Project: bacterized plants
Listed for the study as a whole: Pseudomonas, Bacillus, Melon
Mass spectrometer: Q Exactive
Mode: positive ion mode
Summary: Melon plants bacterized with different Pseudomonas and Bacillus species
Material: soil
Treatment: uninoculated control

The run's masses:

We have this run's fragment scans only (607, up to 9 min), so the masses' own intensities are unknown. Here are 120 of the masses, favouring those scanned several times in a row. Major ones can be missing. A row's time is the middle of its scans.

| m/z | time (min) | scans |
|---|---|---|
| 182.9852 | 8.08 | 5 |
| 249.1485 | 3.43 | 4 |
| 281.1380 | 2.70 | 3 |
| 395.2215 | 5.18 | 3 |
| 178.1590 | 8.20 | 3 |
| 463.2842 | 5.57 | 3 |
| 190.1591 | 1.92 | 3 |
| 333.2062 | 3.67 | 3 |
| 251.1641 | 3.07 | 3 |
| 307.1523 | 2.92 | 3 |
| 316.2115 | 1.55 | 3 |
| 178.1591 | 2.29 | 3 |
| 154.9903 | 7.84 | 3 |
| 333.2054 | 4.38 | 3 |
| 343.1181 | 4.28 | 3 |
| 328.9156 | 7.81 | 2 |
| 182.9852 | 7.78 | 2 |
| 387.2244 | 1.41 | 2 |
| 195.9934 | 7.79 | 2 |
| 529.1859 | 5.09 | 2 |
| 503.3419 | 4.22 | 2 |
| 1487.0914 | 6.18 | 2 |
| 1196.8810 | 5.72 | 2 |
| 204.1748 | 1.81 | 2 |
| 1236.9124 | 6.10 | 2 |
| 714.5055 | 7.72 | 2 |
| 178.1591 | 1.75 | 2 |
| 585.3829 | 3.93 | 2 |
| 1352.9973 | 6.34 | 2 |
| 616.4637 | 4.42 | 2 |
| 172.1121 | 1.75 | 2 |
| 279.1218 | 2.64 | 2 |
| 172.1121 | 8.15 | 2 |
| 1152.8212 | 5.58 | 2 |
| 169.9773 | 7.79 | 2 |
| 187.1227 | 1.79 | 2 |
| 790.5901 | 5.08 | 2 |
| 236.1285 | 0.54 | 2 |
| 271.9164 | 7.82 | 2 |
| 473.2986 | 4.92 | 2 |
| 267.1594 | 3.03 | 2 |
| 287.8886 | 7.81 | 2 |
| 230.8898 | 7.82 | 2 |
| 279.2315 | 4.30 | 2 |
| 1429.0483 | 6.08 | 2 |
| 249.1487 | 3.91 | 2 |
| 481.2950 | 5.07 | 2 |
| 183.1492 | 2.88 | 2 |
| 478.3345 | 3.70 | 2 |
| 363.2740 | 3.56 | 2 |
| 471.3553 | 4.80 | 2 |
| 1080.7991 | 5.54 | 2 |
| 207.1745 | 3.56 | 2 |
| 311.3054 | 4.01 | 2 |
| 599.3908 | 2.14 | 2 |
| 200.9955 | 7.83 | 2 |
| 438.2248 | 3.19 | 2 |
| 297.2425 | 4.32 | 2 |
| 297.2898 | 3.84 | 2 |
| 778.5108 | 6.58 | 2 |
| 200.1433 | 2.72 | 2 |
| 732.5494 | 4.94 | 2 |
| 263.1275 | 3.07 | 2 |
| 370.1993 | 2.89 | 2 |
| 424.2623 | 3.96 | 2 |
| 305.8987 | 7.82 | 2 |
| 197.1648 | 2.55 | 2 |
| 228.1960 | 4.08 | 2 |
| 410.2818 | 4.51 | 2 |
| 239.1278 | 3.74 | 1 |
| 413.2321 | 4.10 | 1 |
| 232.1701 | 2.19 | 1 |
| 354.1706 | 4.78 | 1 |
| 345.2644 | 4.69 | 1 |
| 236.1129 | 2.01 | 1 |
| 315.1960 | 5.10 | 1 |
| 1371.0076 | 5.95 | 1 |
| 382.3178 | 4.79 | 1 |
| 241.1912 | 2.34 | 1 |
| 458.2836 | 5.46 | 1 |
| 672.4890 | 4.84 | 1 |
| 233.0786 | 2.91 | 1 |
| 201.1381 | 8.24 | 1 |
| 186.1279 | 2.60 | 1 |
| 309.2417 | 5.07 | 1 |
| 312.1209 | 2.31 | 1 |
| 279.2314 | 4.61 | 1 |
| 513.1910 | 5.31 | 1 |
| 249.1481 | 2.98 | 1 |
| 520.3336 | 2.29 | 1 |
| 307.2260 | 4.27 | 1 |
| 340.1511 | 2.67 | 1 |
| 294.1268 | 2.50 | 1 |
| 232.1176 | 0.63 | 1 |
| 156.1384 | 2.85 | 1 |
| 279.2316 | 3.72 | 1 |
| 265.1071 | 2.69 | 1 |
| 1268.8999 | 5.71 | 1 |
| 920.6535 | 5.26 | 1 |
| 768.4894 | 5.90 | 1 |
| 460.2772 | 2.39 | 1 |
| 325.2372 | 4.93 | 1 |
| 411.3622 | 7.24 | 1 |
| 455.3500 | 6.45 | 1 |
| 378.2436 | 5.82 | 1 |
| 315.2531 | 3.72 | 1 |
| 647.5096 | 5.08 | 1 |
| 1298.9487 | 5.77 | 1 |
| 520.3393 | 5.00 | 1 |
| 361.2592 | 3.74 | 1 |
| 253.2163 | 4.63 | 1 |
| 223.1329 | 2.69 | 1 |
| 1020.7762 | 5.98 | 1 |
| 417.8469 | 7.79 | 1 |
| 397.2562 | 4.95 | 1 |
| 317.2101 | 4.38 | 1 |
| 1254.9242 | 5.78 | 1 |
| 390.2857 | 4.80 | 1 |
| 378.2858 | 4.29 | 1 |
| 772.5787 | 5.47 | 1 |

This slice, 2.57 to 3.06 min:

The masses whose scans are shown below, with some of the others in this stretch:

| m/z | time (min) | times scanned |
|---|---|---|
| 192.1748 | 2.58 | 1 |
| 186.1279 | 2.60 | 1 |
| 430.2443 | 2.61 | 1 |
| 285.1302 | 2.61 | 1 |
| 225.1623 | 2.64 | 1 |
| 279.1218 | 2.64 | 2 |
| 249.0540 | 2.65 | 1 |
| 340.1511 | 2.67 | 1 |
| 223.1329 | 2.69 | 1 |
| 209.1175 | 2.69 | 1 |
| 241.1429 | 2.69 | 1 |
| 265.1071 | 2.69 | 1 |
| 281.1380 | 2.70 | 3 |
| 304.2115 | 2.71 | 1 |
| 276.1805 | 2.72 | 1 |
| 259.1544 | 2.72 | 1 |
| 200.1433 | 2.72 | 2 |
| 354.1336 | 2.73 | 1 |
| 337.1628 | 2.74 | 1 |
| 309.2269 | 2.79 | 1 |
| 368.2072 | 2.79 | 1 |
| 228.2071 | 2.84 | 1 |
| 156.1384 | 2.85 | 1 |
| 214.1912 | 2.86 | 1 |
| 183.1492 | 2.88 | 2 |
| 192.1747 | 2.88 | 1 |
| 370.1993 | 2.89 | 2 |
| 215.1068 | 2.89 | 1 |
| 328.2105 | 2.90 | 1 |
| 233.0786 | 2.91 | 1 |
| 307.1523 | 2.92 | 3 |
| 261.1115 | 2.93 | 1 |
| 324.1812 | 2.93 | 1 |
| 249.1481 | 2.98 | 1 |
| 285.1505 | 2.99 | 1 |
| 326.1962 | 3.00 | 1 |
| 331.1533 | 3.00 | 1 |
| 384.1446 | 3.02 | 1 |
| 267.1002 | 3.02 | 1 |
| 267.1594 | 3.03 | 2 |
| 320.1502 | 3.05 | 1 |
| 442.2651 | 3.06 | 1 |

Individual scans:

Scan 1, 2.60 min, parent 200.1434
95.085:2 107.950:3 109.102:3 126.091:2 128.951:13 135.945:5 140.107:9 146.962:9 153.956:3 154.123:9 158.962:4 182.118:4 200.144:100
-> Low-mass fragments fit 109.102 C8H13+, 95.085 C7H11+.

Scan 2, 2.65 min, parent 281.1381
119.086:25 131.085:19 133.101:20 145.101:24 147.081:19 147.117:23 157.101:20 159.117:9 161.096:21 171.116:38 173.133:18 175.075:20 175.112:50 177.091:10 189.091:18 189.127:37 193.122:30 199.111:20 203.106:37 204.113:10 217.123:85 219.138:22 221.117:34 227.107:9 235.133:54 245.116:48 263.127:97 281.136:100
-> Likely formula C15H20O5 ([M+H]+, ion C15H21O5+).
Assigned peaks:
  119.086 C9H11+
  131.085 C10H11+
  133.101 C10H13+
  145.101 C11H13+
  147.081 C10H11O+
  147.117 C11H15+
  157.101 C12H13+
  159.117 C12H15+
  161.096 C11H13O+
  171.116 C13H15+
  173.133 C13H17+
  175.075 C11H11O2+
  175.112 C12H15O+
  177.091 C11H13O2+
  189.091 C12H13O2+ (C3H8O3 lost)
  189.127 C13H17O+ (C2H4O4 lost)
  193.122 C12H17O2+ (C3H4O3 lost)
  199.111 C14H15O+
  203.106 C13H15O2+ (C2H6O3 lost)
  204.113 C13H16O2+•
  217.123 C14H17O2+ (CH2O2 + H2O lost)
  219.138 C14H19O2+ (CH2O3 lost)
  221.117 C13H17O3+ (C2H4O2 lost)
  227.107 C15H15O2+ (3 H2O lost)
  235.133 C14H19O3+ (CH2O2 lost)
  245.116 C15H17O3+ (2 H2O lost)
  263.127 C15H19O4+ (H2O lost)
  281.136 C15H21O5+ precursor

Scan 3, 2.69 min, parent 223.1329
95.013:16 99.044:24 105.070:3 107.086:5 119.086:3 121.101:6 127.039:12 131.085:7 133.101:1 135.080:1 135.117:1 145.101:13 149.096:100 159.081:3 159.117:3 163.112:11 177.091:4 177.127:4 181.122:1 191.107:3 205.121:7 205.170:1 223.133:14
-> Ion formula C13H19O3+; adduct and structure open.
Assigned peaks:
  95.013 C5H3O2+
  99.044 C5H7O2+
  107.086 C8H11+
  121.101 C9H13+
  127.039 C6H7O3+ (C7H12 lost)
  131.085 C10H11+ (C3H8O3 lost)
  145.101 C11H13+ (C2H6O3 lost)
  149.096 C10H13O+ (C3H6O2 lost)
  163.112 C11H15O+ (C2H4O2 lost)
  177.091 C11H13O2+ (C2H6O lost)
  177.127 C12H17O+ (CH2O2 lost)
  223.133 C13H19O3+ precursor

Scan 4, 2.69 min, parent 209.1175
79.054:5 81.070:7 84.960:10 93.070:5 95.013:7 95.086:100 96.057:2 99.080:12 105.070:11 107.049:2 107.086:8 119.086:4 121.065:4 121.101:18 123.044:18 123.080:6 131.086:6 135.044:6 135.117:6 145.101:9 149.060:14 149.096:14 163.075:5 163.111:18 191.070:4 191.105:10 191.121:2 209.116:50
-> Ion formula C12H17O3+; adduct and structure open.
Assigned peaks:
  79.054 C6H7+
  81.070 C6H9+
  93.070 C7H9+
  95.013 C5H3O2+
  95.086 C7H11+
  99.080 C6H11O+
  105.070 C8H9+
  107.086 C8H11+
  119.086 C9H11+ (C3H6O3 lost)
  121.065 C8H9O+ (C4H8O2 lost)
  121.101 C9H13+ (C3H4O3 lost)
  123.044 C7H7O2+ (C5H10O lost)
  123.080 C8H11O+ (C4H6O2 lost)
  131.086 C10H11+ (C2H6O3 lost)
  135.044 C8H7O2+ (C4H10O lost)
  135.117 C10H15+ (C2H2O3 lost)
  145.101 C11H13+ (CH2O2 + H2O lost)
  149.060 C9H9O2+ (C3H8O lost)
  149.096 C10H13O+ (C2H4O2 lost)
  163.075 C10H11O2+ (C2H6O lost)
  163.111 C11H15O+ (CH2O2 lost)
  209.116 C12H17O3+ precursor

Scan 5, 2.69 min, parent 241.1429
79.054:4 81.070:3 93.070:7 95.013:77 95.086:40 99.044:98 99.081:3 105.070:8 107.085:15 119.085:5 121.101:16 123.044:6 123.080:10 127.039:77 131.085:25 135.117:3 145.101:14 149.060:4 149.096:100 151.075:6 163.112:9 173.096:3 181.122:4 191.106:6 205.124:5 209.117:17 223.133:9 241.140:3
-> Likely formula C13H20O4 ([M+H]+, ion C13H21O4+).
Assigned peaks:
  79.054 C6H7+
  93.070 C7H9+
  95.013 C5H3O2+
  95.086 C7H11+
  99.044 C5H7O2+
  105.070 C8H9+
  107.085 C8H11+
  119.085 C9H11+
  121.101 C9H13+
  123.044 C7H7O2+
  123.080 C8H11O+
  127.039 C6H7O3+
  131.085 C10H11+
  145.101 C11H13+
  149.096 C10H13O+ (C3H8O3 lost)
  151.075 C9H11O2+ (C4H10O2 lost)
  163.112 C11H15O+ (C2H6O3 lost)
  181.122 C11H17O2+ (C2H4O2 lost)
  191.106 C12H15O2+
  209.117 C12H17O3+ (CH4O lost)
  223.133 C13H19O3+ (H2O lost)

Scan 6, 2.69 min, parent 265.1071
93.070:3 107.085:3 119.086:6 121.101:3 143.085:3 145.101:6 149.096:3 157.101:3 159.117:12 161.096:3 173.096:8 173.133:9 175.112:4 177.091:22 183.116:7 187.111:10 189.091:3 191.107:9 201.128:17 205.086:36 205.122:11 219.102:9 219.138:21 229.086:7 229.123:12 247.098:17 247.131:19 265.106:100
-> Tentative composition C14H17O5+. The call may need more than this one scan.
Structure candidates for C14H16O5 [M+H]+, most likely first:
  COc1cc(C(C)C2OC(=O)C=C2C)oc(=O)c1C: 0.16
  none of these: 0.84
Assigned peaks:
  93.070 C7H9+
  107.085 C8H11+
  119.086 C9H11+
  121.101 C9H13+
  143.085 C11H11+
  145.101 C11H13+
  149.096 C10H13O+
  157.101 C12H13+
  159.117 C12H15+
  161.096 C11H13O+
  173.096 C12H13O+ (C2H4O4 lost)
  175.112 C12H15O+ (C2H2O4 lost)
  177.091 C11H13O2+ (C3H4O3 lost)
  187.111 C13H15O+ (CH2O4 lost)
  189.091 C12H13O2+ (C2H4O3 lost)
  191.107 C12H15O2+ (C2H2O3 lost)
  205.086 C12H13O3+ (C2H4O2 lost)
  219.102 C13H15O3+ (CH2O2 lost)
  229.086 C14H13O3+ (2 H2O lost)
  247.098 C14H15O4+ (H2O lost)
  265.106 C14H17O5+ precursor

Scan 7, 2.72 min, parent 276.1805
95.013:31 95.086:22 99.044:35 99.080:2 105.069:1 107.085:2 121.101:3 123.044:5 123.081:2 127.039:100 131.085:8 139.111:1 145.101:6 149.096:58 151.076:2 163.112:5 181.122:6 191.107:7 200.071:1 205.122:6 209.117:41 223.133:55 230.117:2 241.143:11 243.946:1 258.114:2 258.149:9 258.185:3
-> Likely formula C13H22O5 ([M+NH4]+, ion C13H26NO5+).
Assigned peaks:
  95.013 C5H3O2+
  95.086 C7H11+
  99.044 C5H7O2+
  123.044 C7H7O2+
  127.039 C6H7O3+
  131.085 C10H11+
  145.101 C11H13+
  149.096 C10H13O+
  163.112 C11H15O+
  181.122 C11H17O2+
  191.107 C12H15O2+
  205.122 C13H17O2+
  209.117 C12H17O3+
  223.133 C13H19O3+ (2 H2O + NH3 lost)
  241.143 C13H21O4+ (H2O + NH3 lost)

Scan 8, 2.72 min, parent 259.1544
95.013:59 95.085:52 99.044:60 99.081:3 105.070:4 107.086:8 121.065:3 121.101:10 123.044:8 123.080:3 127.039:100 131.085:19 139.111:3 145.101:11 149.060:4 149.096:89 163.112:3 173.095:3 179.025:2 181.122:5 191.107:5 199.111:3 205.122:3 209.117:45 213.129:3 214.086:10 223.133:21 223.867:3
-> Elutes with scan 7, and the two masses fit one molecule, C13H22O5, as [M+NH4]+ there and [M+H]+ here. So this ion is probably C13H23O5+.
Assigned peaks:
  95.013 C5H3O2+
  95.085 C7H11+
  99.044 C5H7O2+
  105.070 C8H9+
  107.086 C8H11+
  121.101 C9H13+
  123.044 C7H7O2+
  127.039 C6H7O3+
  131.085 C10H11+
  145.101 C11H13+
  149.096 C10H13O+
  181.122 C11H17O2+ (C2H6O3 lost)
  191.107 C12H15O2+
  209.117 C12H17O3+
  223.133 C13H19O3+ (2 H2O lost)

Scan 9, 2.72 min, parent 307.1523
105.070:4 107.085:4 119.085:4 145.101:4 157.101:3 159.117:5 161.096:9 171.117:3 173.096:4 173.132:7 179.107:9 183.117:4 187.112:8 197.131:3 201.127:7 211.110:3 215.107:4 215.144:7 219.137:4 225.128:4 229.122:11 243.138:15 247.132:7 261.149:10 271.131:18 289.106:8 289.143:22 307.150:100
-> Mass differences fit 2 H2O to 271.131, C2H4O2 to 247.132. Low-mass fragments fit 173.132 C13H17+, 171.117 C13H15+, 159.117 C12H15+, 157.101 C12H13+, 145.101 C11H13+, 119.085 C9H11+, 107.085 C8H11+, 105.070 C8H9+.

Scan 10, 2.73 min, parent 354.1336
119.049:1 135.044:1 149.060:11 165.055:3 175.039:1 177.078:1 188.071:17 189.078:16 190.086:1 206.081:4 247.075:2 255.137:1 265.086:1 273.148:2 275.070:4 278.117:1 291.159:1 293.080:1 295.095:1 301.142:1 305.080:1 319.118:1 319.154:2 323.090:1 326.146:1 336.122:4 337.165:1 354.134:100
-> C20H19NO5, seen as [M+H]+. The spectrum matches Protopine, O1COc2ccc3c(c21)CN(C)CCc1cc2c(cc1C(=O)C3)OCO2 (MSI level 2). Ambiguous: 3-methyl-8,10,20,22-tetraoxa-3-azapentacyclo[15.7.0.0,.0,.0,]tetracosa-1(17),5,7(11),12,18,23-hexaen-14-one (CN1Cc2cc3c(cc2CCC(=O)c2cc4c(cc2C1)OCO4)OCO3) fits too.
Assigned peaks:
  135.044 C8H7O2+
  149.060 C9H9O2+
  165.055 C9H9O3+
  175.039 C10H7O3+
  188.071 C11H10NO2+
  189.078 C11H11NO2+•
  190.086 C11H12NO2+
  206.081 C11H12NO3+
  247.075 C17H11O2+
  265.086 C17H13O3+ (C3H7NO2 lost)
  275.070 C18H11O3+
  293.080 C18H13O4+ (C2H7NO lost)
  295.095 C18H15O4+ (C2H5NO lost)
  305.080 C19H13O4+
  323.090 C19H15O5+ (CH5N lost)
  336.122 C20H18NO4+ (H2O lost)
  354.134 C20H20NO5+ precursor

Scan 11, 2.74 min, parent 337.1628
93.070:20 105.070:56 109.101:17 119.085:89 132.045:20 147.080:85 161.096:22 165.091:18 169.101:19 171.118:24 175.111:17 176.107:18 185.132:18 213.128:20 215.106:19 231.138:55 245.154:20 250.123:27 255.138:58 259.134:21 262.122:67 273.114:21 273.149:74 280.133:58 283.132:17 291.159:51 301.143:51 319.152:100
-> Mass differences fit H2O to 319.152, 2 H2O to 301.143, CH2O2 to 291.159, 3 H2O to 283.132. Ranked ion formulas (unconfirmed): C18H25O6+, score 0.76. If right, neutral C18H24O6, [M+H]+. Under C18H25O6+: peaks explained: 319.152 C18H23O5+, 301.143 C18H21O4+, 291.159 C17H23O4+, 283.132 C18H19O3+, 273.149 C17H21O3+, 273.114 C16H17O4+, 259.134 C16H19O3+, 255.138 C17H19O2+, 245.154 C16H21O2+, 231.138 C15H19O2+, 215.106 C14H15O2+, 213.128 C15H17O+, 185.132 C14H17+, 175.111 C12H15O+, 171.118 C13H15+, 169.101 C13H13+, 165.091 C10H13O2+, 161.096 C11H13O+, 147.080 C10H11O+, 119.085 C9H11+, 109.101 C8H13+, 105.070 C8H9+, 93.070 C7H9+. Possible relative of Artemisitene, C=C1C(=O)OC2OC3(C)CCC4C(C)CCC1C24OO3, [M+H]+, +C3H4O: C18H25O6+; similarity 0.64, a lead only.

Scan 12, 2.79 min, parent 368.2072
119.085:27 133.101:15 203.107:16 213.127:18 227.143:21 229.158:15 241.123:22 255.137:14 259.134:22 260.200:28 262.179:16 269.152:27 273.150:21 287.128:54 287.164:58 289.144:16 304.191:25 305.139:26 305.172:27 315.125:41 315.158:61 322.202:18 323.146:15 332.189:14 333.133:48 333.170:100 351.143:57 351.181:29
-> Ion formula C19H30NO6+; adduct and structure open.
Assigned peaks:
  119.085 C9H11+
  133.101 C10H13+
  203.107 C13H15O2+
  227.143 C16H19O+
  229.158 C16H21O+
  241.123 C16H17O2+
  255.137 C17H19O2+
  259.134 C16H19O3+
  260.200 C17H26NO+
  262.179 C16H24NO2+
  269.152 C18H21O2+
  273.150 C17H21O3+
  287.128 C17H19O4+
  287.164 C18H23O3+
  289.144 C17H21O4+
  304.191 C18H26NO3+ (CH2O2 + H2O lost)
  305.139 C17H21O5+
  315.158 C19H23O4+ (2 H2O + NH3 lost)
  322.202 C18H28NO4+ (CH2O2 lost)
  333.170 C19H25O5+ (H2O + NH3 lost)
  351.181 C19H27O6+ (NH3 lost)

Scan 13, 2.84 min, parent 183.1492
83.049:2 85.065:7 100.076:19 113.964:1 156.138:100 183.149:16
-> Likely formula C10H18N2O ([M+H]+, ion C10H19N2O+).
Assigned peaks:
  85.065 C5H9O+ (C5H10N2 lost)
  100.076 C5H10NO+ (C5H9N lost)
  156.138 C9H18NO+ (HCN lost)
  183.149 C10H19N2O+ precursor

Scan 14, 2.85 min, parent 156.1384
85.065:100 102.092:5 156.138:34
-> Ion formula C9H18NO+; adduct and structure open. This scan alone may not settle the call.
Assigned peaks:
  85.065 C5H9O+ (C4H9N lost)
  102.092 C5H12NO+ (C4H6 lost)
  156.138 C9H18NO+ precursor

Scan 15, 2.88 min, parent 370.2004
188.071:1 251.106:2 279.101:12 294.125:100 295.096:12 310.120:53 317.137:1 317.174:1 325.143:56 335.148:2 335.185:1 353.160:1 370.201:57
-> Likely formula C22H28NO4 ([M]+, ion C22H28NO4+).
Structure candidates, most likely first:
  COc1cc2ccc3c(CCN(C)C)cc(OC)c(OC)c3c2cc1OC as [M+H]+: 0.18
  N-Methylglaucine, COc1cc2c(cc1OC)-c1c(OC)c(OC)cc3c1C(C2)[N+](C)(C)CC3 as [M]+: 0.16
  O,O'-Dimethylmagnoflorine, COc1ccc2c(c1OC)-c1c(OC)c(OC)cc3c1C(C2)[N+](C)(C)CC3 as [M]+: 0.13
  none of these: 0.53
Assigned peaks:
  294.125 C19H18O3+•
  310.120 C19H18O4+•
  325.143 C20H21O4+ (C2H7N lost)
  370.201 C22H28NO4+ precursor

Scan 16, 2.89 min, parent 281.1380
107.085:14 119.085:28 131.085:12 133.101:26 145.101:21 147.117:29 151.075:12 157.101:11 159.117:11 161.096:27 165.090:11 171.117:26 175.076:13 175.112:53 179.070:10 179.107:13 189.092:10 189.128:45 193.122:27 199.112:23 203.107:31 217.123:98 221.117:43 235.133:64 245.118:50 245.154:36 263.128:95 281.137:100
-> Elutes with scan 7, and together they fit one molecule, C13H22O5, as [M+NH4]+ there and [M+Na]+ here. From this scan alone: Likely formula C15H20O5 ([M+H]+, ion C15H21O5+).
Assigned peaks:
  107.085 C8H11+
  119.085 C9H11+
  131.085 C10H11+
  133.101 C10H13+
  145.101 C11H13+
  147.117 C11H15+
  151.075 C9H11O2+
  157.101 C12H13+
  159.117 C12H15+
  161.096 C11H13O+
  165.090 C10H13O2+
  171.117 C13H15+
  175.076 C11H11O2+
  175.112 C12H15O+
  179.070 C10H11O3+
  179.107 C11H15O2+
  189.092 C12H13O2+ (C3H8O3 lost)
  189.128 C13H17O+ (C2H4O4 lost)
  193.122 C12H17O2+ (C3H4O3 lost)
  199.112 C14H15O+
  203.107 C13H15O2+ (C2H6O3 lost)
  217.123 C14H17O2+ (CH2O2 + H2O lost)
  221.117 C13H17O3+ (C2H4O2 lost)
  235.133 C14H19O3+ (CH2O2 lost)
  245.118 C15H17O3+ (2 H2O lost)
  263.128 C15H19O4+ (H2O lost)
  281.137 C15H21O5+ precursor

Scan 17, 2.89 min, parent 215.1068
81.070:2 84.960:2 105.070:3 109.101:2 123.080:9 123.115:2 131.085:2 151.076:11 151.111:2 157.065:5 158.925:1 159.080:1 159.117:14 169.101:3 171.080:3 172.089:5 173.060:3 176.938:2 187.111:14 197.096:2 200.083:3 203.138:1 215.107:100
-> Ion formula C14H15O2+; adduct and structure open.
Assigned peaks:
  81.070 C6H9+
  105.070 C8H9+
  123.080 C8H11O+ (C6H4O lost)
  131.085 C10H11+ (C4H4O2 lost)
  151.076 C9H11O2+ (C5H4 lost)
  157.065 C11H9O+ (C3H6O lost)
  159.080 C11H11O+ (C3H4O lost)
  159.117 C12H15+ (C2O2 lost)
  169.101 C13H13+ (CH2O2 lost)
  171.080 C12H11O+ (C2H4O lost)
  172.089 C12H12O+•
  173.060 C11H9O2+ (C3H6 lost)
  187.111 C13H15O+ (CO lost)
  197.096 C14H13O+ (H2O lost)
  200.083 C13H12O2+•
  215.107 C14H15O2+ precursor

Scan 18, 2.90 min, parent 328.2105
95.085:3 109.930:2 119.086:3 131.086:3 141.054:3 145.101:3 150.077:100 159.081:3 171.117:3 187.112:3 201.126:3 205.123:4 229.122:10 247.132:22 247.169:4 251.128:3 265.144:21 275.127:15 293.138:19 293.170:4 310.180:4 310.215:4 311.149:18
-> Tentative composition C17H30NO5+. The call may need more than this one scan.

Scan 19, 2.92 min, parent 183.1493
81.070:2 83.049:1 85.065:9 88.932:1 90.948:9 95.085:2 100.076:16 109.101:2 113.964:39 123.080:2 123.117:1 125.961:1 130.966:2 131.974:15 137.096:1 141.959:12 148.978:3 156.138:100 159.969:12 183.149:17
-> Likely formula C10H18N2O ([M+H]+, ion C10H19N2O+).
Assigned peaks:
  85.065 C5H9O+ (C5H10N2 lost)
  100.076 C5H10NO+ (C5H9N lost)
  156.138 C9H18NO+ (HCN lost)
  183.149 C10H19N2O+ precursor

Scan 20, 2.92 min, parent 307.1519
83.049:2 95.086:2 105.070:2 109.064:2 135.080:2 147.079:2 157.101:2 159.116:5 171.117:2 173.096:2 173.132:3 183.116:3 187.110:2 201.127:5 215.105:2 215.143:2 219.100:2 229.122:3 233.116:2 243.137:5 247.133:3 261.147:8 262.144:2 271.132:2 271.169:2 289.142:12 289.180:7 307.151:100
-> Mass differences fit H2O to 289.142, 2 H2O to 271.132, CH2O2 to 261.147. Low-mass fragments fit 173.132 C13H17+, 171.117 C13H15+, 159.116 C12H15+, 157.101 C12H13+, 105.070 C8H9+, 95.086 C7H11+.

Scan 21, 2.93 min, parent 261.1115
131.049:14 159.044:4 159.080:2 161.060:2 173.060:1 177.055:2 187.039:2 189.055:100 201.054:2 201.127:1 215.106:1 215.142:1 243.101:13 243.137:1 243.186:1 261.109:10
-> Ion formula C15H17O4+; adduct and structure open. Likely class: Coumarins and derivatives.
Assigned peaks:
  131.049 C9H7O+
  159.044 C10H7O2+
  189.055 C11H9O3+ (C4H8O lost)
  243.101 C15H15O3+ (H2O lost)

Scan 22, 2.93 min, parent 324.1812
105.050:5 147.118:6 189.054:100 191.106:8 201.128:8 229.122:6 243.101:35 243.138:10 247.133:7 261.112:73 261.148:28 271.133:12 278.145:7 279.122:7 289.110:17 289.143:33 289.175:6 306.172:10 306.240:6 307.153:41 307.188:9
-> Tentative composition C17H26NO5+.
Structure candidates for C17H22O5 [M+NH4]+, most likely first:
  CCOC(C)(C)C(O)Cc1c(OC)ccc2ccc(=O)oc12: 0.13
  8-(2-ethoxy-3-hydroxy-3-methylbutyl)-7-methoxychromen-2-one, CCOC(Cc1c(OC)ccc2ccc(=O)oc12)C(C)(C)O: 0.04
  none of these: 0.83
Assigned peaks:
  147.118 C11H15+
  191.106 C12H15O2+
  201.128 C14H17O+
  229.122 C15H17O2+
  243.101 C15H15O3+
  243.138 C16H19O2+
  247.133 C15H19O3+ (C2H7NO2 lost)
  261.112 C15H17O4+
  261.148 C16H21O3+ (CH5NO2 lost)
  271.133 C17H19O3+ (2 H2O + NH3 lost)
  279.122 C15H19O5+ (C2H7N lost)
  289.143 C17H21O4+ (H2O + NH3 lost)
  306.172 C17H24NO4+ (H2O lost)
  307.153 C17H23O5+ (NH3 lost)

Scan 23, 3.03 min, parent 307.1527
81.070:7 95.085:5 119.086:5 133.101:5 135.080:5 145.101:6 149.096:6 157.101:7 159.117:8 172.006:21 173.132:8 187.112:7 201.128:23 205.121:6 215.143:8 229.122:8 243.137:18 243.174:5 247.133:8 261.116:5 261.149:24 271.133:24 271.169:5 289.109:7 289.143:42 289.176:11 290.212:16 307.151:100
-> Mass differences fit H2O to 289.143, 2 H2O to 271.133, CH2O2 + H2O to 243.137. Ranked ion formulas (unconfirmed): C17H23O5+, score 0.85. If right, neutral C17H22O5, [M+H]+. Under C17H23O5+: fragments: 289.143 C17H21O4+, 271.133 C17H19O3+, 261.149 C16H21O3+, 247.133 C15H19O3+, 243.137 C16H19O2+, 229.122 C15H17O2+, 215.143 C15H19O+, 205.121 C13H17O2+, 201.128 C14H17O+, 187.112 C13H15O+, 173.132 C13H17+, 159.117 C12H15+, 157.101 C12H13+, 149.096 C10H13O+, 145.101 C11H13+, 135.080 C9H11O+, 133.101 C10H13+, 119.086 C9H11+, 95.085 C7H11+, 81.070 C6H9+. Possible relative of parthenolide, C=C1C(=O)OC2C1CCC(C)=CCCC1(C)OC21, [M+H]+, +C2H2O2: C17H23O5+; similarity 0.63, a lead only.

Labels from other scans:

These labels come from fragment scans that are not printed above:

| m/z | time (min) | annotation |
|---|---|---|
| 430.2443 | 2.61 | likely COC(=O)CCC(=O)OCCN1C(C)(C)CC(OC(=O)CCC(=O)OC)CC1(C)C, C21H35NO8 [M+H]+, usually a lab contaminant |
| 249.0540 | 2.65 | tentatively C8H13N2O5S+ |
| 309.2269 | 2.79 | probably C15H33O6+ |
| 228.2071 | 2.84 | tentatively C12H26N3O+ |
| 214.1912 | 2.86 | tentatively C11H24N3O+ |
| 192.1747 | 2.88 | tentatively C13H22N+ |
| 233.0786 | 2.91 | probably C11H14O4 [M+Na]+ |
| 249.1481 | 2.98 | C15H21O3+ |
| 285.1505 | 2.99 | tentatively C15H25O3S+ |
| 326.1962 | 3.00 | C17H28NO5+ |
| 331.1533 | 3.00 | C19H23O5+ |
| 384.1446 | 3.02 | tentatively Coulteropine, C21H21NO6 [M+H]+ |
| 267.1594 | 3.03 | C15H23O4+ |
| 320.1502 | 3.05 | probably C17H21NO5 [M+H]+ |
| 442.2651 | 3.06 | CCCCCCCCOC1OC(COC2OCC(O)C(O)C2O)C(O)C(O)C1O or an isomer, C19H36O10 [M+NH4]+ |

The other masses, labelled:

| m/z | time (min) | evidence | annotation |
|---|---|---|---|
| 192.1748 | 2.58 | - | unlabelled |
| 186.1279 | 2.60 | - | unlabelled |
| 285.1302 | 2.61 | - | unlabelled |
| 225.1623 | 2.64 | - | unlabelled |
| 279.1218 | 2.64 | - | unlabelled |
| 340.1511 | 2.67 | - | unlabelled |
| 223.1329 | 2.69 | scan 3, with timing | probably [M+H-2H2O]+ of the molecule that gives 276.1805 (C13H22O5) |
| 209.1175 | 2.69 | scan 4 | C12H17O3+ |
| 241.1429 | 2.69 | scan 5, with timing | probably [M+H-H2O]+ of the molecule that gives 276.1805 (C13H22O5) |
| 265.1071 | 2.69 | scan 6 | tentatively C14H17O5+ |
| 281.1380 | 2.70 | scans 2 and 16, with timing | probably C15H20O5 [M+H]+, though it may just be [M+Na]+ of the molecule that gives 276.1805 (C13H22O5) |
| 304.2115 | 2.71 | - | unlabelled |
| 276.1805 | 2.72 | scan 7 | probably C13H22O5 [M+NH4]+ |
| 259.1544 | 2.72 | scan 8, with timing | probably [M+H]+ of the molecule that gives 276.1805 (C13H22O5) |
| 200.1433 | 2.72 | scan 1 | unlabelled |
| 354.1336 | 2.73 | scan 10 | putatively Protopine or an isomer, C20H19NO5 [M+H]+ |
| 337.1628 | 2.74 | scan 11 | unlabelled |
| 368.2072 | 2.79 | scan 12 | C19H30NO6+ |
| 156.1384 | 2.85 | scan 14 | probably C9H18NO+ |
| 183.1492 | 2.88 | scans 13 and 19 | probably C10H18N2O [M+H]+ |
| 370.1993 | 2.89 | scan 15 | probably C22H28NO4 [M]+ |
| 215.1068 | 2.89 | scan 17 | C14H15O2+ |
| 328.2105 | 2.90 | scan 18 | tentatively C17H30NO5+ |
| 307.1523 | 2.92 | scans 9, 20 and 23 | unlabelled |
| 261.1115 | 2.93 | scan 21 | C15H17O4+ |
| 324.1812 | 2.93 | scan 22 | tentatively C17H26NO5+ |
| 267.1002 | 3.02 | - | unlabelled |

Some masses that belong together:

- At 2.72 min, 4 masses probably come from one molecule, C13H22O5: 276.1805 [M+NH4]+, 259.1544 [M+H]+, 241.1429 [M+H-H2O]+ and 223.1329 [M+H-2H2O]+.